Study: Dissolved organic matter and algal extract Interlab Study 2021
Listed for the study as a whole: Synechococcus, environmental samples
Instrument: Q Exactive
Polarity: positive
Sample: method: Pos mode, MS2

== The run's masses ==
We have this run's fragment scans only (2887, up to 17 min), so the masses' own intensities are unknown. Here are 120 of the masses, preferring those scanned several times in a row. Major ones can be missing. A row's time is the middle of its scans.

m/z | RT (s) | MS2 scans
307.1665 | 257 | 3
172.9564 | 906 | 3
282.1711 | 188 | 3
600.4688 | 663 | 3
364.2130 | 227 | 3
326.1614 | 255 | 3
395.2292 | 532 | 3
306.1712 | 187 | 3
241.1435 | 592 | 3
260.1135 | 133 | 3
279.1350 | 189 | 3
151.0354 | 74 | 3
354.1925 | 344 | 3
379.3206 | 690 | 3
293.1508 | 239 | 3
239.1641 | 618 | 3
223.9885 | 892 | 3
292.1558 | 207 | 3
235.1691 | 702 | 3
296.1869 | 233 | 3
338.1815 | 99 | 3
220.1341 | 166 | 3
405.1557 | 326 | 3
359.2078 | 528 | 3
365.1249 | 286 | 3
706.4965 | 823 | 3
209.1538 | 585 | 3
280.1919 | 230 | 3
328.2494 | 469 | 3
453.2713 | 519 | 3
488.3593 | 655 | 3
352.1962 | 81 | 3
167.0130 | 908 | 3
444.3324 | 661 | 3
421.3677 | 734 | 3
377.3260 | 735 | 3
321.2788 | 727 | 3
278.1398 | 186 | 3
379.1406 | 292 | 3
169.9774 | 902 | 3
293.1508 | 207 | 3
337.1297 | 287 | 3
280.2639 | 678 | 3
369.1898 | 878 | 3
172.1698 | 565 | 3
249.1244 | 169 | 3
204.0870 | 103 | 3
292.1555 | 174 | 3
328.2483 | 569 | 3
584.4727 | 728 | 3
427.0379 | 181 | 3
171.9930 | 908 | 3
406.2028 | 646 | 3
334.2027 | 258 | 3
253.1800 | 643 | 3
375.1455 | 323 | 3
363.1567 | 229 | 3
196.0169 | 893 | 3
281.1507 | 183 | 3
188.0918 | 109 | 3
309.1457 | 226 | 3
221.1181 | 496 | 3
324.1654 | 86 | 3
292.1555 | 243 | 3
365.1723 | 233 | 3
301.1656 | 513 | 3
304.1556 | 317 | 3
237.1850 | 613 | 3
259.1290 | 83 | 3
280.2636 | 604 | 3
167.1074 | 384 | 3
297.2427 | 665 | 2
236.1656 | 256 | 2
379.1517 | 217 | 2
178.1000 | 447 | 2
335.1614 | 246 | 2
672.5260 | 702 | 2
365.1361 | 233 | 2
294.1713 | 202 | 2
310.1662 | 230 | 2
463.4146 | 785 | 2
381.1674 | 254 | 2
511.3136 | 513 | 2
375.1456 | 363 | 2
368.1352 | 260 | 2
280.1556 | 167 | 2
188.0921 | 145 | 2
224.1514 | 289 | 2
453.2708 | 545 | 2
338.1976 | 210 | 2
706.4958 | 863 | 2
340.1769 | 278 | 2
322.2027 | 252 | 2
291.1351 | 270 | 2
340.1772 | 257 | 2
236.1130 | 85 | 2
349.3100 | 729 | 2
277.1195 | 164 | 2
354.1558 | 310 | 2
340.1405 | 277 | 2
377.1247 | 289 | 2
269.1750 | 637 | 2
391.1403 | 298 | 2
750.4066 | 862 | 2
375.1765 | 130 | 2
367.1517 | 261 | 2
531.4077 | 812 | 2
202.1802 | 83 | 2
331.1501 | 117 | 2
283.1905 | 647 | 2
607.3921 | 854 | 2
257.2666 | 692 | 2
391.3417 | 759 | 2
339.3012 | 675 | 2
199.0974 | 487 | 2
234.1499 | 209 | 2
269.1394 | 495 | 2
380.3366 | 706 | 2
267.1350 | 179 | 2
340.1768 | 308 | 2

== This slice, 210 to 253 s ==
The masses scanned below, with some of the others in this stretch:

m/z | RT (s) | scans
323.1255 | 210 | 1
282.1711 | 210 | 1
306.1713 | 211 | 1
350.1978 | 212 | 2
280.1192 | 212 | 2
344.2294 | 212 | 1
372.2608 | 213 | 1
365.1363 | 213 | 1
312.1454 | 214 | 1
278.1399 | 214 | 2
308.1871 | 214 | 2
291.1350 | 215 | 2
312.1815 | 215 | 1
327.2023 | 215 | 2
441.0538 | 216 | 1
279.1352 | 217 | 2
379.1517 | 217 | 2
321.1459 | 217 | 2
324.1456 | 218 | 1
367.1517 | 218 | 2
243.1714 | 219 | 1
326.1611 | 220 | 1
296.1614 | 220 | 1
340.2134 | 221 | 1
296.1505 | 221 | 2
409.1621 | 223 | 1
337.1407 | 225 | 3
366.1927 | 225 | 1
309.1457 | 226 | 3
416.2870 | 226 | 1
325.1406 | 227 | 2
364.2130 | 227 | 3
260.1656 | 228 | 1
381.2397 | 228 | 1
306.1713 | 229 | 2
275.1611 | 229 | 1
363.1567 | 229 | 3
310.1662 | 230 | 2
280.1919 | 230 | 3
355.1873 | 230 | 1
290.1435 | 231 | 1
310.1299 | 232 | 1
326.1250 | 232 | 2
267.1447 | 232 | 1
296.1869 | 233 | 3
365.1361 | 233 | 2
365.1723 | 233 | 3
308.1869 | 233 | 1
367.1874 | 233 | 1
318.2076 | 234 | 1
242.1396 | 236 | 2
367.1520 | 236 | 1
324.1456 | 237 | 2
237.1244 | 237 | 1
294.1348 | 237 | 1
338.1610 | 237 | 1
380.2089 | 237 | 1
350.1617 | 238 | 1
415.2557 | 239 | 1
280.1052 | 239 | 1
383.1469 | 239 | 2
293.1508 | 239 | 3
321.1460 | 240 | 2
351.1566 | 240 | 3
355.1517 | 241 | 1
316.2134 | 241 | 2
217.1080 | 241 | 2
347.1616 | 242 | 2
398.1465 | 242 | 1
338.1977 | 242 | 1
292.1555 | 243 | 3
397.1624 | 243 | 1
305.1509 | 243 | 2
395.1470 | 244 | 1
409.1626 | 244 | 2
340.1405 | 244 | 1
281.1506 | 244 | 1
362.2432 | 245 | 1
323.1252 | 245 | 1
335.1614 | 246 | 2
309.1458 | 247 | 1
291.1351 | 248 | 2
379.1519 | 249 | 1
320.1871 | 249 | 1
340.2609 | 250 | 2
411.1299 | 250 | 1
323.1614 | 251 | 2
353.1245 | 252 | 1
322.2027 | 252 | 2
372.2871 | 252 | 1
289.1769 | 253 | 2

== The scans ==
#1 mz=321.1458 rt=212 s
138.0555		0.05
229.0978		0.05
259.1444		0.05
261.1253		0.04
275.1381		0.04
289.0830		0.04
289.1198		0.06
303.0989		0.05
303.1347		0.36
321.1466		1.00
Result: Ion C16H21N2O5+, likely [M+H]+ of C16H20N2O5; structure open.
Peaks:
  138.0555 C7H8NO2+ (C9H13NO3 lost)
  229.0978 C13H13N2O2+ (C3H8O3 lost)
  259.1444 C15H19N2O2+ (CH2O3 lost)
  261.1253 C14H17N2O3+ (C2H4O2 lost)
  275.1381 C15H19N2O3+ (CH2O2 lost)
  289.1198 C15H17N2O4+ (CH4O lost)
  303.1347 C16H19N2O4+ (H2O lost)
  321.1466 C16H21N2O5+ (precursor)

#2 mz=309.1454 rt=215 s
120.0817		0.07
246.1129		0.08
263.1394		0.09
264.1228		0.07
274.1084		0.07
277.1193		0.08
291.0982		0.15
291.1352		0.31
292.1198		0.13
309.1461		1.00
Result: Composition C15H21N2O5+; not identified further.
Peaks:
  120.0817 C8H10N+ (C7H11NO5 lost)
  246.1129 C14H16NO3+ (CH5NO2 lost)
  263.1394 C14H19N2O3+ (CH2O2 lost)
  264.1228 C14H18NO4+ (CH3NO lost)
  274.1084 C15H16NO4+ (H2O + NH3 lost)
  277.1193 C14H17N2O4+ (CH4O lost)
  291.1352 C15H19N2O4+ (H2O lost)
  292.1198 C15H18NO5+ (NH3 lost)
  309.1461 C15H21N2O5+ (precursor)

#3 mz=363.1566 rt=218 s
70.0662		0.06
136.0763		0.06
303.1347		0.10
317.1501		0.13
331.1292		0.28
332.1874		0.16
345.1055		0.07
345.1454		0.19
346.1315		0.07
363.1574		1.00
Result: Ion formula probably C16H24N2NaO6+. This ion alone may not settle the call.
Peaks:
  70.0662 C4H8N+
  136.0763 C8H10NO+
  317.1501 C15H22N2NaO4+ (CH2O2 lost)
  331.1292 C15H20N2NaO5+ (CH4O lost)
  345.1454 C16H22N2NaO5+ (H2O lost)
  346.1315 C16H21NNaO6+ (NH3 lost)
  363.1574 C16H24N2NaO6+ (precursor)

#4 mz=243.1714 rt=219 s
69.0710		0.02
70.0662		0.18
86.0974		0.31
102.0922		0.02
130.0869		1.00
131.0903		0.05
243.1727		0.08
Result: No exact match. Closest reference: H-Ile-Pro-OH, CCC(C)C(N)C(=O)N1CCCC1C(=O)O ([M+H]+ 229.1547), shifted by +14.0157 (+CH2). Formula C12H22N2O3, [M+H]+. Likely change: one more CH2 (methylated form or homolog).
Peaks:
  69.0710 C5H9+ (C7H14N2O3 lost)
  70.0662 C4H8N+ (C8H15NO3 lost)
  86.0974 C5H12N+ (C7H11NO3 lost)
  130.0869 C6H12NO2+ (C6H11NO lost)
  243.1727 C12H23N2O3+ (precursor)

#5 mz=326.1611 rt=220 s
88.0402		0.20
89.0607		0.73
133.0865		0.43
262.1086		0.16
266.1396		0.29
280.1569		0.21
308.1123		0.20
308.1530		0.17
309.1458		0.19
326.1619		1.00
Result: Ion C16H24NO6+, likely [M+H]+ of C16H23NO6; structure open. Class: Carboxylic acids and derivatives.
Peaks:
  88.0402 C3H6NO2+
  89.0607 C4H9O2+
  262.1086 C14H16NO4+
  266.1396 C14H20NO4+ (C2H4O2 lost)
  280.1569 C15H22NO4+ (CH2O2 lost)
  308.1530 C16H22NO5+ (H2O lost)
  326.1619 C16H24NO6+ (precursor)

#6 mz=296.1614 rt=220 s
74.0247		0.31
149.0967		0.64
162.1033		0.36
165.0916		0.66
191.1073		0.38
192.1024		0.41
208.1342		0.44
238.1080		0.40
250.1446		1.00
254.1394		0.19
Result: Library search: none. Tentative formulas, best first: C14H22N3O4+, score 0.89. Top candidate: [M+H]+ of C14H21N3O4. Assuming C14H22N3O4+: fragment formulas: 254.1394 C13H20NO4+, 238.1080 C12H16NO4+, 208.1342 C12H18NO2+, 192.1024 C11H14NO2+, 191.1073 C12H15O2+, 165.0916 C10H13O2+, 162.1033 C9H12N3+, 149.0967 C10H13O+, 74.0247 C2H4NO2+.

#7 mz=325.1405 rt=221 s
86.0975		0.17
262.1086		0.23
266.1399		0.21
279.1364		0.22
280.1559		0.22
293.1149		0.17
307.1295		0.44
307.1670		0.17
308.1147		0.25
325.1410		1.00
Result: Composition C15H21N2O6+; not identified further.
Peaks:
  86.0975 C5H12N+
  262.1086 C14H16NO4+ (CH5NO2 lost)
  266.1399 C14H20NO4+ (CHNO2 lost)
  279.1364 C14H19N2O4+ (CH2O2 lost)
  293.1149 C14H17N2O5+ (CH4O lost)
  307.1295 C15H19N2O5+ (H2O lost)
  308.1147 C15H18NO6+ (NH3 lost)
  325.1410 C15H21N2O6+ (precursor)

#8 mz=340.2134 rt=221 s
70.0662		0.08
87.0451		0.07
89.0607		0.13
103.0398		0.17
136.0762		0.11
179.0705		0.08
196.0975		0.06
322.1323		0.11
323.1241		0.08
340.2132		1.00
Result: Composition C18H30NO5+; not identified further.
Peaks:
  70.0662 C4H8N+
  87.0451 C4H7O2+
  103.0398 C4H7O3+
  136.0762 C8H10NO+
  179.0705 C10H11O3+ (C8H19NO2 lost)
  196.0975 C10H14NO3+ (C8H16O2 lost)
  340.2132 C18H30NO5+ (precursor)

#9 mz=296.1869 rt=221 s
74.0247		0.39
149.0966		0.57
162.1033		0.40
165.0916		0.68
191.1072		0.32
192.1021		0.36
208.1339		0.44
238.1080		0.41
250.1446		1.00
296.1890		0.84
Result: Composition C16H26NO4+; not identified further.
Peaks:
  74.0247 C2H4NO2+
  149.0966 C10H13O+ (C6H13NO3 lost)
  165.0916 C10H13O2+ (C6H13NO2 lost)
  191.1072 C12H15O2+ (C4H11NO2 lost)
  192.1021 C11H14NO2+ (C5H12O2 lost)
  208.1339 C12H18NO2+ (C4H8O2 lost)
  238.1080 C12H16NO4+ (C4H10 lost)
  250.1446 C14H20NO3+ (C2H6O lost)
  296.1890 C16H26NO4+ (precursor)

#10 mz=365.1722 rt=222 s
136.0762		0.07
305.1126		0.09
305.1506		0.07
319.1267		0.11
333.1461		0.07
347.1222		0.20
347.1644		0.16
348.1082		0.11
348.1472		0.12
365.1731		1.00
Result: Ion formula probably C18H25N2O6+.
Peaks:
  136.0762 C8H10NO+
  305.1126 C15H17N2O5+ (C3H8O lost)
  305.1506 C16H21N2O4+ (C2H4O2 lost)
  319.1267 C16H19N2O5+ (C2H6O lost)
  333.1461 C17H21N2O5+ (CH4O lost)
  347.1644 C18H23N2O5+ (H2O lost)
  348.1472 C18H22NO6+ (NH3 lost)
  365.1731 C18H25N2O6+ (precursor)

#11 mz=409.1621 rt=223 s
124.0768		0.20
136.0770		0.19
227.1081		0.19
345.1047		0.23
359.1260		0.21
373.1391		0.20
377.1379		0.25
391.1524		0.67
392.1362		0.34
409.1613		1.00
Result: Ion formula probably C19H25N2O8+. A better scan would help confirm this.
Peaks:
  124.0768 C7H10NO+
  136.0770 C8H10NO+
  227.1081 C15H15O2+ (C4H10N2O6 lost)
  359.1260 C18H19N2O6+
  373.1391 C19H21N2O6+ (2 H2O lost)
  377.1379 C18H21N2O7+ (CH4O lost)
  391.1524 C19H23N2O7+ (H2O lost)
  392.1362 C19H22NO8+ (NH3 lost)
  409.1613 C19H25N2O8+ (precursor)

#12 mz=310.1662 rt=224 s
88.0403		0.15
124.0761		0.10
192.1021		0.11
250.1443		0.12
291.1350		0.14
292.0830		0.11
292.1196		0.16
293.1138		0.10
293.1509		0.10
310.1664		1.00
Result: Ion formula probably C16H24NO5+.
Peaks:
  88.0403 C3H6NO2+
  124.0761 C7H10NO+ (C9H14O4 lost)
  192.1021 C11H14NO2+ (C5H10O3 lost)
  250.1443 C14H20NO3+ (C2H4O2 lost)
  310.1664 C16H24NO5+ (precursor)

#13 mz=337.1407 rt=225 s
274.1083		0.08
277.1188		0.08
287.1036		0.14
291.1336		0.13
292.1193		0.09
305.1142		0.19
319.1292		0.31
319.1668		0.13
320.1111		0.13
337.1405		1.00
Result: Composition C16H21N2O6+; not identified further.
Peaks:
  274.1083 C15H16NO4+ (CH5NO2 lost)
  277.1188 C14H17N2O4+ (C2H4O2 lost)
  287.1036 C15H15N2O4+
  291.1336 C15H19N2O4+ (CH2O2 lost)
  292.1193 C15H18NO5+ (CH3NO lost)
  305.1142 C15H17N2O5+ (CH4O lost)
  319.1292 C16H19N2O5+ (H2O lost)
  320.1111 C16H18NO6+ (NH3 lost)
  337.1405 C16H21N2O6+ (precursor)

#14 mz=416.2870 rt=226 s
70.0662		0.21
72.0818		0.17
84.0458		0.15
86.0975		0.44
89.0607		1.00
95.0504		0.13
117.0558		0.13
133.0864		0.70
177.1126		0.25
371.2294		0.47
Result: Ion formula probably C18H42NO9+.
Peaks:
  89.0607 C4H9O2+
  95.0504 C6H7O+
  117.0558 C5H9O3+
  177.1126 C8H17O4+
  371.2294 C16H35O9+ (C2H7N lost)

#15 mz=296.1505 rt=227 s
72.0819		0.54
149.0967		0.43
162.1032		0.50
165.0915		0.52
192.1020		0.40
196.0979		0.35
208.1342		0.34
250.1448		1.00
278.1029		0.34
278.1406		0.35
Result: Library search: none. Tentative formulas, best first: C15H22NO5+, score 0.86. Top candidate: [M+H]+ of C15H21NO5. Assuming C15H22NO5+: assigned ions: 278.1406 C15H20NO4+, 250.1448 C14H20NO3+, 208.1342 C12H18NO2+, 196.0979 C10H14NO3+, 192.1020 C11H14NO2+, 165.0915 C10H13O2+, 149.0967 C10H13O+, 72.0819 C4H10N+. Precursor loses H2O to 278.1406, CH2O2 to 250.1448.

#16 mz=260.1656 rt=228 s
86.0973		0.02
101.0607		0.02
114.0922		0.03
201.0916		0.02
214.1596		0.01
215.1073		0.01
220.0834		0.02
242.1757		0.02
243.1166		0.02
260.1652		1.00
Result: Ion C16H22NO2+, likely [M+H]+ of C16H21NO2; structure open.
Peaks:
  86.0973 C5H12N+ (C11H10O2 lost)
  101.0607 C5H9O2+ (C11H13N lost)
  114.0922 C6H12NO+ (C10H10O lost)
  201.0916 C13H13O2+ (C3H9N lost)
  214.1596 C15H20N+ (CH2O2 lost)
  215.1073 C14H15O2+ (C2H7N lost)
  260.1652 C16H22NO2+ (precursor)

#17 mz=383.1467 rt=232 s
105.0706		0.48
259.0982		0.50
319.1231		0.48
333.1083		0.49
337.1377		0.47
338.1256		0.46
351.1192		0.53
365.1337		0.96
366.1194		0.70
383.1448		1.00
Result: Ion formula probably C20H24NaO6+. This ion alone may not settle the call.

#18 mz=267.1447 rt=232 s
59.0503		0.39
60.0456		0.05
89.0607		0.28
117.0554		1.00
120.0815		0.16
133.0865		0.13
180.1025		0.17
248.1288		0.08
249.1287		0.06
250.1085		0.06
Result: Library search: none. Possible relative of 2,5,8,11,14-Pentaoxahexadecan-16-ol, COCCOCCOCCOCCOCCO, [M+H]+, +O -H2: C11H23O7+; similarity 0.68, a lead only. Tentative formulas, best first: C11H23O7+, score 0.46; C12H19N4O3+, score 0.08. Low-mass fragments fit 89.0607 C4H9O2+, 59.0503 C3H7O+. Commonly read as 89.0607 (polyethylene glycol unit), though other structures fit.

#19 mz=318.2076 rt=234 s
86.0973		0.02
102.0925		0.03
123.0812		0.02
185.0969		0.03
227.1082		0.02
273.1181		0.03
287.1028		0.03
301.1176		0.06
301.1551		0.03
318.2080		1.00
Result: Composition C19H28NO3+; not identified further. A better scan would help confirm this.
Peaks:
  86.0973 C5H12N+
  102.0925 C5H12NO+
  185.0969 C13H13O+ (C6H15NO2 lost)
  318.2080 C19H28NO3+ (precursor)

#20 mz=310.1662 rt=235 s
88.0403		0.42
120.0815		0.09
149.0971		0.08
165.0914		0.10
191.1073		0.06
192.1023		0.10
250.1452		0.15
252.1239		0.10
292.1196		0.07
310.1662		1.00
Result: Composition C16H24NO5+; not identified further.
Peaks:
  88.0403 C3H6NO2+
  120.0815 C8H10N+ (C8H14O5 lost)
  149.0971 C10H13O+ (C6H11NO4 lost)
  165.0914 C10H13O2+ (C6H11NO3 lost)
  191.1073 C12H15O2+ (C4H9NO3 lost)
  192.1023 C11H14NO2+ (C5H10O3 lost)
  250.1452 C14H20NO3+ (C2H4O2 lost)
  252.1239 C13H18NO4+ (C3H6O lost)
  310.1662 C16H24NO5+ (precursor)

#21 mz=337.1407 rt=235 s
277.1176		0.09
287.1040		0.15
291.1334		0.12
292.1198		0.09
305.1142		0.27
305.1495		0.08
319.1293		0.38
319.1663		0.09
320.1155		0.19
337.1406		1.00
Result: Composition C16H21N2O6+; not identified further.
Peaks:
  277.1176 C14H17N2O4+ (C2H4O2 lost)
  287.1040 C15H15N2O4+
  291.1334 C15H19N2O4+ (CH2O2 lost)
  292.1198 C15H18NO5+ (CH3NO lost)
  305.1142 C15H17N2O5+ (CH4O lost)
  319.1293 C16H19N2O5+ (H2O lost)
  320.1155 C16H18NO6+ (NH3 lost)
  337.1406 C16H21N2O6+ (precursor)

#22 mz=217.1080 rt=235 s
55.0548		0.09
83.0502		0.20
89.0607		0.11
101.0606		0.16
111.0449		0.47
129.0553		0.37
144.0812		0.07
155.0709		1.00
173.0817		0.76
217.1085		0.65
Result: [M+H]+ of C10H16O5; a weak lead is Lactone G (AA-DEG), O=C1CCCCC(=O)OCCOCCO1 or something close to it.
Peaks:
  55.0548 C4H7+ (C6H10O5 lost)
  83.0502 C5H7O+ (C5H10O4 lost)
  89.0607 C4H9O2+ (C6H8O3 lost)
  101.0606 C5H9O2+ (C5H8O3 lost)
  111.0449 C6H7O2+ (C4H10O3 lost)
  129.0553 C6H9O3+ (C4H8O2 lost)
  155.0709 C8H11O3+ (C2H6O2 lost)
  173.0817 C8H13O4+ (C2H4O lost)
  217.1085 C10H17O5+ (precursor)
Structure candidates for C10H16O5 [M+H]+, most likely first:
  0.36 Lactone G (AA-DEG), O=C1CCCCC(=O)OCCOCCO1
  0.64 other

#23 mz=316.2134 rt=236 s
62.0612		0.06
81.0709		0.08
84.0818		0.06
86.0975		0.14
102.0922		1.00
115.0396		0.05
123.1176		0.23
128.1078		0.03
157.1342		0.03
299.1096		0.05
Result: Ion C16H30NO5+, likely [M+H]+ of C16H29NO5; structure open. Class: Fatty Acyls.
Peaks:
  62.0612 C2H8NO+
  81.0709 C6H9+
  84.0818 C5H10N+
  86.0975 C5H12N+
  102.0922 C5H12NO+
  115.0396 C5H7O3+
  123.1176 C9H15+ (C7H15NO5 lost)
Structure candidates for C16H29NO5 [M+H]+, most likely first:
  0.10 COC(=O)CCC(=O)OCCN1C(C)(C)CC(O)CC1(C)C
  0.04 CC1(C)CC(OC(=O)CCCC(=O)O)CC(C)(C)N1CCO (in silico)
  0.04 COC(=O)CCC(=O)OC1CC(C)(C)N(CCO)C(C)(C)C1 (in silico)
  0.82 other

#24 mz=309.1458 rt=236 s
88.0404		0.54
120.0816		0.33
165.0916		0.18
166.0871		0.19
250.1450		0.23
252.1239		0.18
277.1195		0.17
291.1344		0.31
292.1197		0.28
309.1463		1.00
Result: Ion C15H21N2O5+, likely [M+H]+ of C15H20N2O5; structure open.
Peaks:
  88.0404 C3H6NO2+
  120.0816 C8H10N+ (C7H11NO5 lost)
  165.0916 C10H13O2+ (C5H8N2O3 lost)
  166.0871 C9H12NO2+ (C6H9NO3 lost)
  250.1450 C14H20NO3+ (CHNO2 lost)
  252.1239 C13H18NO4+ (C2H3NO lost)
  277.1195 C14H17N2O4+ (CH4O lost)
  291.1344 C15H19N2O4+ (H2O lost)
  292.1197 C15H18NO5+ (NH3 lost)
  309.1463 C15H21N2O5+ (precursor)

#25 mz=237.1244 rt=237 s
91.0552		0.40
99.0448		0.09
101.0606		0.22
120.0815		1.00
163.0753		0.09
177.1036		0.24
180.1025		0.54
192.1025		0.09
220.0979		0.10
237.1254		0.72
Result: [M+H]+ of C12H16N2O3; a weak lead is methyl (2S)-2-[(2-aminoacetyl)amino]-3-phenylpropanoate, COC(=O)C(Cc1ccccc1)NC(=O)CN or something close to it. Class: Carboxylic acids and derivatives.
Peaks:
  91.0552 C7H7+ (C5H10N2O3 lost)
  99.0448 C5H7O2+ (C7H10N2O lost)
  101.0606 C5H9O2+ (C7H8N2O lost)
  120.0815 C8H10N+ (C4H7NO3 lost)
  163.0753 C10H11O2+ (C2H6N2O lost)
  177.1036 C10H13N2O+ (C2H4O2 lost)
  180.1025 C10H14NO2+ (C2H3NO lost)
  192.1025 C11H14NO2+ (CH3NO lost)
  220.0979 C12H14NO3+ (NH3 lost)
  237.1254 C12H17N2O3+ (precursor)
Structure candidates for C12H16N2O3 [M+H]+, most likely first:
  0.17 methyl (2S)-2-[(2-aminoacetyl)amino]-3-phenylpropanoate, COC(=O)C(Cc1ccccc1)NC(=O)CN
  0.83 other

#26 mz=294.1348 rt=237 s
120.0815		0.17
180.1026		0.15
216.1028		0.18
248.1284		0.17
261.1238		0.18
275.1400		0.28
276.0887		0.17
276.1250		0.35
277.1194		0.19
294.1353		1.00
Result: Ion C15H20NO5+, likely [M+H]+ of C15H19NO5; structure open.
Peaks:
  120.0815 C8H10N+ (C7H10O5 lost)
  180.1026 C10H14NO2+ (C5H6O3 lost)
  216.1028 C13H14NO2+ (C2H6O3 lost)
  248.1284 C14H18NO3+ (CH2O2 lost)
  276.1250 C15H18NO4+ (H2O lost)
  294.1353 C15H20NO5+ (precursor)

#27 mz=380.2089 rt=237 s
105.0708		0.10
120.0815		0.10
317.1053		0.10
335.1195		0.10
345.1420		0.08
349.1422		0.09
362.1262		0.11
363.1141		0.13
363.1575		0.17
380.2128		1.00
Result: Ion formula probably C20H30NO6+. A better scan would help confirm this.

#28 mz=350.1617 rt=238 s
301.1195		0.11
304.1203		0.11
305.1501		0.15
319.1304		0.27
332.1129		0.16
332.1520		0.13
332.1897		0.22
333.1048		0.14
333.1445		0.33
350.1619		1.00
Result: Ion formula probably C18H24NO6+. A better scan would help confirm this.
Peaks:
  304.1203 C16H18NO5+ (C2H6O lost)
  332.1520 C18H22NO5+ (H2O lost)
  350.1619 C18H24NO6+ (precursor)

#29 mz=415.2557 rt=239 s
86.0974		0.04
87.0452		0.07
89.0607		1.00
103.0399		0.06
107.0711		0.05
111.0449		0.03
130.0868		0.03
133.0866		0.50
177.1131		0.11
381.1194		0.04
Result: Likely Nonaethylene glycol, OCCOCCOCCOCCOCCOCCOCCOCCOCCO (C18H38O10, [M+H]+). Class: Organooxygen compounds.
Peaks:
  87.0452 C4H7O2+
  89.0607 C4H9O2+ (piece *CCOCCO)
  103.0399 C4H7O3+
  107.0711 C4H11O3+ (piece *OCCOCCO)
  177.1131 C8H17O4+ (piece *CCOCCOCCOCCO)
Structure candidates for C18H38O10 [M+H]+, most likely first:
  0.88 Nonaethylene glycol, OCCOCCOCCOCCOCCOCCOCCOCCOCCO
  0.12 other

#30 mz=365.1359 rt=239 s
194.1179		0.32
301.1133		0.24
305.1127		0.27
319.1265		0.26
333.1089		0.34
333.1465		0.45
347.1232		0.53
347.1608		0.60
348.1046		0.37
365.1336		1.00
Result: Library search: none. No formula scored well. Precursor loses H2O to 347.1232, CH4O to 333.1089, C2H4O2 to 305.1127.

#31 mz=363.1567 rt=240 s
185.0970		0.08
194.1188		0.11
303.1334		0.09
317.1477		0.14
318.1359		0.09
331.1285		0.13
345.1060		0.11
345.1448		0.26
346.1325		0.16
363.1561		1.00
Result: Ion formula probably C18H23N2O6+.
Peaks:
  185.0970 C13H13O+ (C5H10N2O5 lost)
  194.1188 C11H16NO2+ (C7H7NO4 lost)
  303.1334 C16H19N2O4+ (C2H4O2 lost)
  317.1477 C17H21N2O4+ (CH2O2 lost)
  318.1359 C17H20NO5+ (CH3NO lost)
  331.1285 C17H19N2O5+ (CH4O lost)
  345.1448 C18H21N2O5+ (H2O lost)
  346.1325 C18H20NO6+ (NH3 lost)
  363.1561 C18H23N2O6+ (precursor)

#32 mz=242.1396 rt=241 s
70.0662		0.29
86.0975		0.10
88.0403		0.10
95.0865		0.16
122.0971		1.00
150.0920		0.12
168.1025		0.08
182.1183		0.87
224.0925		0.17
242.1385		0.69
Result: Tentatively C=C(C)C1CNC(C(=O)OC)C1CC(=O)OC (C12H19NO4, [M+H]+). Class: Carboxylic acids and derivatives.
Peaks:
  70.0662 C4H8N+ (C8H12O4 lost)
  86.0975 C5H12N+ (C7H8O4 lost)
  88.0403 C3H6NO2+ (C9H14O2 lost)
  95.0865 C7H11+ (C5H9NO4 lost)
  122.0971 C8H12N+ (C4H8O4 lost)
  150.0920 C9H12NO+ (C3H8O3 lost)
  168.1025 C9H14NO2+ (C3H6O2 lost)
  182.1183 C10H16NO2+ (C2H4O2 lost)
  242.1385 C12H20NO4+ (precursor)
Structure candidates for C12H19NO4 [M+H]+, most likely first:
  0.59 C=C(C)C1CNC(C(=O)OC)C1CC(=O)OC
  0.41 other

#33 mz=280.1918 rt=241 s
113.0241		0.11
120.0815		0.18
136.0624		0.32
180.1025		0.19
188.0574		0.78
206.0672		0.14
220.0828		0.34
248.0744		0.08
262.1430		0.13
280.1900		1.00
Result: Ion formula probably C16H26NO3+. A better scan would help confirm this.

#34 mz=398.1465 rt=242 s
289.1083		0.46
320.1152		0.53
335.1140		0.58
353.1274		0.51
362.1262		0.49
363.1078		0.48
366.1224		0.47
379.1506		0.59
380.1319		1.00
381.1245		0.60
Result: Ion formula probably C18H24NO9+.
Peaks:
  289.1083 C16H17O5+ (C2H7NO4 lost)
  320.1152 C16H18NO6+ (C2H6O3 lost)
  335.1140 C17H19O7+ (CH5NO2 lost)
  353.1274 C17H21O8+ (CH3NO lost)
  362.1262 C18H20NO7+ (2 H2O lost)
  363.1078 C18H19O8+ (H2O + NH3 lost)
  366.1224 C17H20NO8+ (CH4O lost)
  380.1319 C18H22NO8+ (H2O lost)

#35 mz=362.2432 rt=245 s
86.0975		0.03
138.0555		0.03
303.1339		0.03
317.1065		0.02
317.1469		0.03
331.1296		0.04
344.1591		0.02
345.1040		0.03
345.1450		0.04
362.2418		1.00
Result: Composition C18H33N3NaO3+; not identified further. Class: Lactams. This ion alone may not settle the call.
Peaks:
  86.0975 C5H12N+
  138.0555 C7H8NO2+
  362.2418 C18H33N3NaO3+ (precursor)

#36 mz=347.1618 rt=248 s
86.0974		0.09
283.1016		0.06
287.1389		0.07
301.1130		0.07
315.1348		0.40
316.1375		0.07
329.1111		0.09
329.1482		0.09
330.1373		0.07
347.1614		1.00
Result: Ion formula probably C18H23N2O5+.
Peaks:
  86.0974 C5H12N+
  287.1389 C16H19N2O3+ (C2H4O2 lost)
  315.1348 C17H19N2O4+ (CH4O lost)
  329.1482 C18H21N2O4+ (H2O lost)
  330.1373 C18H20NO5+ (NH3 lost)
  347.1614 C18H23N2O5+ (precursor)

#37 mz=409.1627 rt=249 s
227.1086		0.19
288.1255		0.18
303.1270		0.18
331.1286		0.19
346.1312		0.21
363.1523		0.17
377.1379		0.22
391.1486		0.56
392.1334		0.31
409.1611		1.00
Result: Ion formula probably C19H25N2O8+. This ion alone may not settle the call.
Peaks:
  227.1086 C15H15O2+ (C4H10N2O6 lost)
  288.1255 C16H18NO4+ (C3H7NO4 lost)
  303.1270 C17H19O5+ (C2H6N2O3 lost)
  331.1286 C17H19N2O5+ (C2H6O3 lost)
  346.1312 C18H20NO6+ (CH5NO2 lost)
  363.1523 C18H23N2O6+ (CH2O2 lost)
  377.1379 C18H21N2O7+ (CH4O lost)
  391.1486 C19H23N2O7+ (H2O lost)
  392.1334 C19H22NO8+ (NH3 lost)
  409.1611 C19H25N2O8+ (precursor)

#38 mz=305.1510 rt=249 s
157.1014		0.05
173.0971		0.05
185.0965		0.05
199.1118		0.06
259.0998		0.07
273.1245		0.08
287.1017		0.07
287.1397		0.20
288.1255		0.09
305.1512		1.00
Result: Ion formula probably C16H21N2O4+.
Peaks:
  157.1014 C12H13+ (C4H8N2O4 lost)
  173.0971 C12H13O+ (C4H8N2O3 lost)
  185.0965 C13H13O+ (C3H8N2O3 lost)
  199.1118 C14H15O+ (C2H6N2O3 lost)
  259.0998 C15H15O4+ (CH6N2 lost)
  273.1245 C15H17N2O3+ (CH4O lost)
  287.1397 C16H19N2O3+ (H2O lost)
  288.1255 C16H18NO4+ (NH3 lost)
  305.1512 C16H21N2O4+ (precursor)

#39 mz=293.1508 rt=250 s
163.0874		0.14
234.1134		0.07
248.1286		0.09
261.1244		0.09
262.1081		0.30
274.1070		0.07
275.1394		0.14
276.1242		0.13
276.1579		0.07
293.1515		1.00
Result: Ion C15H21N2O4+, likely [M+H]+ of C15H20N2O4; structure open.
Peaks:
  163.0874 C9H11N2O+ (C6H10O3 lost)
  234.1134 C13H16NO3+ (C2H5NO lost)
  248.1286 C14H18NO3+ (CH3NO lost)
  261.1244 C14H17N2O3+ (CH4O lost)
  262.1081 C14H16NO4+ (CH5N lost)
  275.1394 C15H19N2O3+ (H2O lost)
  276.1242 C15H18NO4+ (NH3 lost)
  293.1515 C15H21N2O4+ (precursor)
Structure candidates for C15H20N2O4 [M+H]+, most likely first:
  0.14 Epiderstatin, CC1CC(C)C(O)=NC1=CC(=O)CC1CC(=O)N=C(O)C1
  0.10 Bripiodionen, CC(C)C1OC(=C2C(=O)C(CC(N)=O)N=C2O)C=CC1C
  0.76 other

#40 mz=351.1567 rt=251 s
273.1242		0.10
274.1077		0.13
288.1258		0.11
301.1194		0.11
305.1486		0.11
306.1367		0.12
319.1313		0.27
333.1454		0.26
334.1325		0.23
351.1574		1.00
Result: Composition C17H23N2O6+; not identified further. A better scan would help confirm this.
Peaks:
  273.1242 C15H17N2O3+ (C2H6O3 lost)
  274.1077 C15H16NO4+ (C2H7NO2 lost)
  288.1258 C16H18NO4+ (CH5NO2 lost)
  301.1194 C16H17N2O4+
  305.1486 C16H21N2O4+ (CH2O2 lost)
  306.1367 C16H20NO5+ (CH3NO lost)
  319.1313 C16H19N2O5+ (CH4O lost)
  333.1454 C17H21N2O5+ (H2O lost)
  334.1325 C17H20NO6+ (NH3 lost)
  351.1574 C17H23N2O6+ (precursor)

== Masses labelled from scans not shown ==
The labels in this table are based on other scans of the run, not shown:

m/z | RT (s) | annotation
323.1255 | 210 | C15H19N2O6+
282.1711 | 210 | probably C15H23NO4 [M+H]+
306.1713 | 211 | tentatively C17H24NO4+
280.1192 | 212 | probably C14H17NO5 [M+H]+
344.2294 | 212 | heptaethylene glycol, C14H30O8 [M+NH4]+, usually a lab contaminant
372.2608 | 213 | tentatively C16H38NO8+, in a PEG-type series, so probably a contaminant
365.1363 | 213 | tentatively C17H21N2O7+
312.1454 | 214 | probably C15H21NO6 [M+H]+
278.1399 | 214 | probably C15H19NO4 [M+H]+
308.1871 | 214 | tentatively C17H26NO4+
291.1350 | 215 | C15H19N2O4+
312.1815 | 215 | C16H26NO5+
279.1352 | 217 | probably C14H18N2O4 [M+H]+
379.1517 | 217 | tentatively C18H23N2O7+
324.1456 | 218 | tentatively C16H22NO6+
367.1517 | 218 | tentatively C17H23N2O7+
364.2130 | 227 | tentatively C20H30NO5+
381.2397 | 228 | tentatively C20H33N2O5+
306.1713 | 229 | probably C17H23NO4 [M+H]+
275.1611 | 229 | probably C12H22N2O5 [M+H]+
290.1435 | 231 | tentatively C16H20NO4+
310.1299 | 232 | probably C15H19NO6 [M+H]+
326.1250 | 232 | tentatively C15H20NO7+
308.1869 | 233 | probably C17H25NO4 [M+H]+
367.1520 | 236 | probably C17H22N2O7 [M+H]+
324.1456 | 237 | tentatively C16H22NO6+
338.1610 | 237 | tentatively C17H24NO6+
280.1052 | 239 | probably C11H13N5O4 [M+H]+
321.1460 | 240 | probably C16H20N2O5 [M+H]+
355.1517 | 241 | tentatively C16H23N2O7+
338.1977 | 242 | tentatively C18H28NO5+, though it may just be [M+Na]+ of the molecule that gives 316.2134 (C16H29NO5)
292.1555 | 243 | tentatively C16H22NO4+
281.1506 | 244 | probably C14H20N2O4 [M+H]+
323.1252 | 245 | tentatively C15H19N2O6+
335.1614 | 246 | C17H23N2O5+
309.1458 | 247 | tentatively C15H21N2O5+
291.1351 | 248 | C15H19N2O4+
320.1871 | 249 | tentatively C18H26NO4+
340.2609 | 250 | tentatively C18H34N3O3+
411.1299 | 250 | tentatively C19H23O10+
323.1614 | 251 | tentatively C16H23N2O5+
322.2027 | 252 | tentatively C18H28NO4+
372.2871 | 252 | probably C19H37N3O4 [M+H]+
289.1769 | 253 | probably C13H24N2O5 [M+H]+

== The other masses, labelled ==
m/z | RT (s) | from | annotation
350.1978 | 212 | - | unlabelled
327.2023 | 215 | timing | probably [M+H]+ of the molecule that gives 344.2294 (heptaethylene glycol), usually a lab contaminant
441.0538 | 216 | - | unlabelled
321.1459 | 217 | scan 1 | probably C16H20N2O5 [M+H]+
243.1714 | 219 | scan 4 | probably C12H22N2O3 [M+H]+
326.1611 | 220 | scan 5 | probably C16H23NO6 [M+H]+
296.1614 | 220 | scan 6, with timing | probably [M+NH4]+ of the molecule that gives 279.1352 (C14H18N2O4)
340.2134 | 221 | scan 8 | C18H30NO5+
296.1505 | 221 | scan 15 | unlabelled
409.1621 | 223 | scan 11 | tentatively C19H25N2O8+
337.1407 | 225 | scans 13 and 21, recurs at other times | C16H21N2O6+ (perhaps background, or a peak's tail)
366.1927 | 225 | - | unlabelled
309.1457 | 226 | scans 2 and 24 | probably C15H20N2O5 [M+H]+
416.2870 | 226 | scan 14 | tentatively C18H42NO9+, in a PEG-type series, so probably a contaminant
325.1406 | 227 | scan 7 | C15H21N2O6+
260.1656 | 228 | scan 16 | probably C16H21NO2 [M+H]+
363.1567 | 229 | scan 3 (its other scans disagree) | tentatively C16H24N2NaO6+
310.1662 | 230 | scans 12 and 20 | tentatively C16H24NO5+
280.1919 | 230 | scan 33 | tentatively C16H26NO3+
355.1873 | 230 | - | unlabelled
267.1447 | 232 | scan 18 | unlabelled
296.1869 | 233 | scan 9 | C16H26NO4+
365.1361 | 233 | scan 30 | unlabelled
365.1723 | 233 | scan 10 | tentatively C18H25N2O6+
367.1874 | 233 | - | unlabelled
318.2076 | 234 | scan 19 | probably C19H28NO3+
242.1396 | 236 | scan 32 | tentatively C=C(C)C1CNC(C(=O)OC)C1CC(=O)OC, C12H19NO4 [M+H]+
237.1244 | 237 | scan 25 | tentatively methyl (2S)-2-[(2-aminoacetyl)amino]-3-phenylpropanoate or an isomer, C12H16N2O3 [M+H]+
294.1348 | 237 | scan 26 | probably C15H19NO5 [M+H]+
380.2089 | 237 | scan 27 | tentatively C20H30NO6+
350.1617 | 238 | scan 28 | tentatively C18H24NO6+
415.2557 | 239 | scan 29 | likely Nonaethylene glycol, C18H38O10 [M+H]+, usually a lab contaminant
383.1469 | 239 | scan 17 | tentatively C20H24NaO6+
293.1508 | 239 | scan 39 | probably C15H20N2O4 [M+H]+
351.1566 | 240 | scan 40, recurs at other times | probably C17H23N2O6+ (perhaps background, or a peak's tail)
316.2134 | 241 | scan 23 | probably C16H29NO5 [M+H]+
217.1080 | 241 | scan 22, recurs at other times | tentatively Lactone G (AA-DEG) or an isomer, C10H16O5 [M+H]+, usually a lab contaminant (perhaps background, or a peak's tail)
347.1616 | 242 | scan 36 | tentatively C18H23N2O5+
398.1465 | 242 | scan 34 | tentatively C18H24NO9+
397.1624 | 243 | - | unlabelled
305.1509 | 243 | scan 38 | tentatively C16H21N2O4+
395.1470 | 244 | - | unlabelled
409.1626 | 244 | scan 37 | tentatively C19H25N2O8+
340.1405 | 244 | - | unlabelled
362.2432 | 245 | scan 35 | probably C18H33N3NaO3+
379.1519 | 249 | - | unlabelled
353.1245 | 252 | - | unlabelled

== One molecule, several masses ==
- At 212 s, 2 masses probably come from one molecule, heptaethylene glycol (C14H30O8), usually a lab contaminant: 344.2294 [M+NH4]+ and 327.2023 [M+H]+.
- At 217 s, 2 masses probably come from one molecule, C14H18N2O4: 279.1352 [M+H]+ and 296.1614 [M+NH4]+.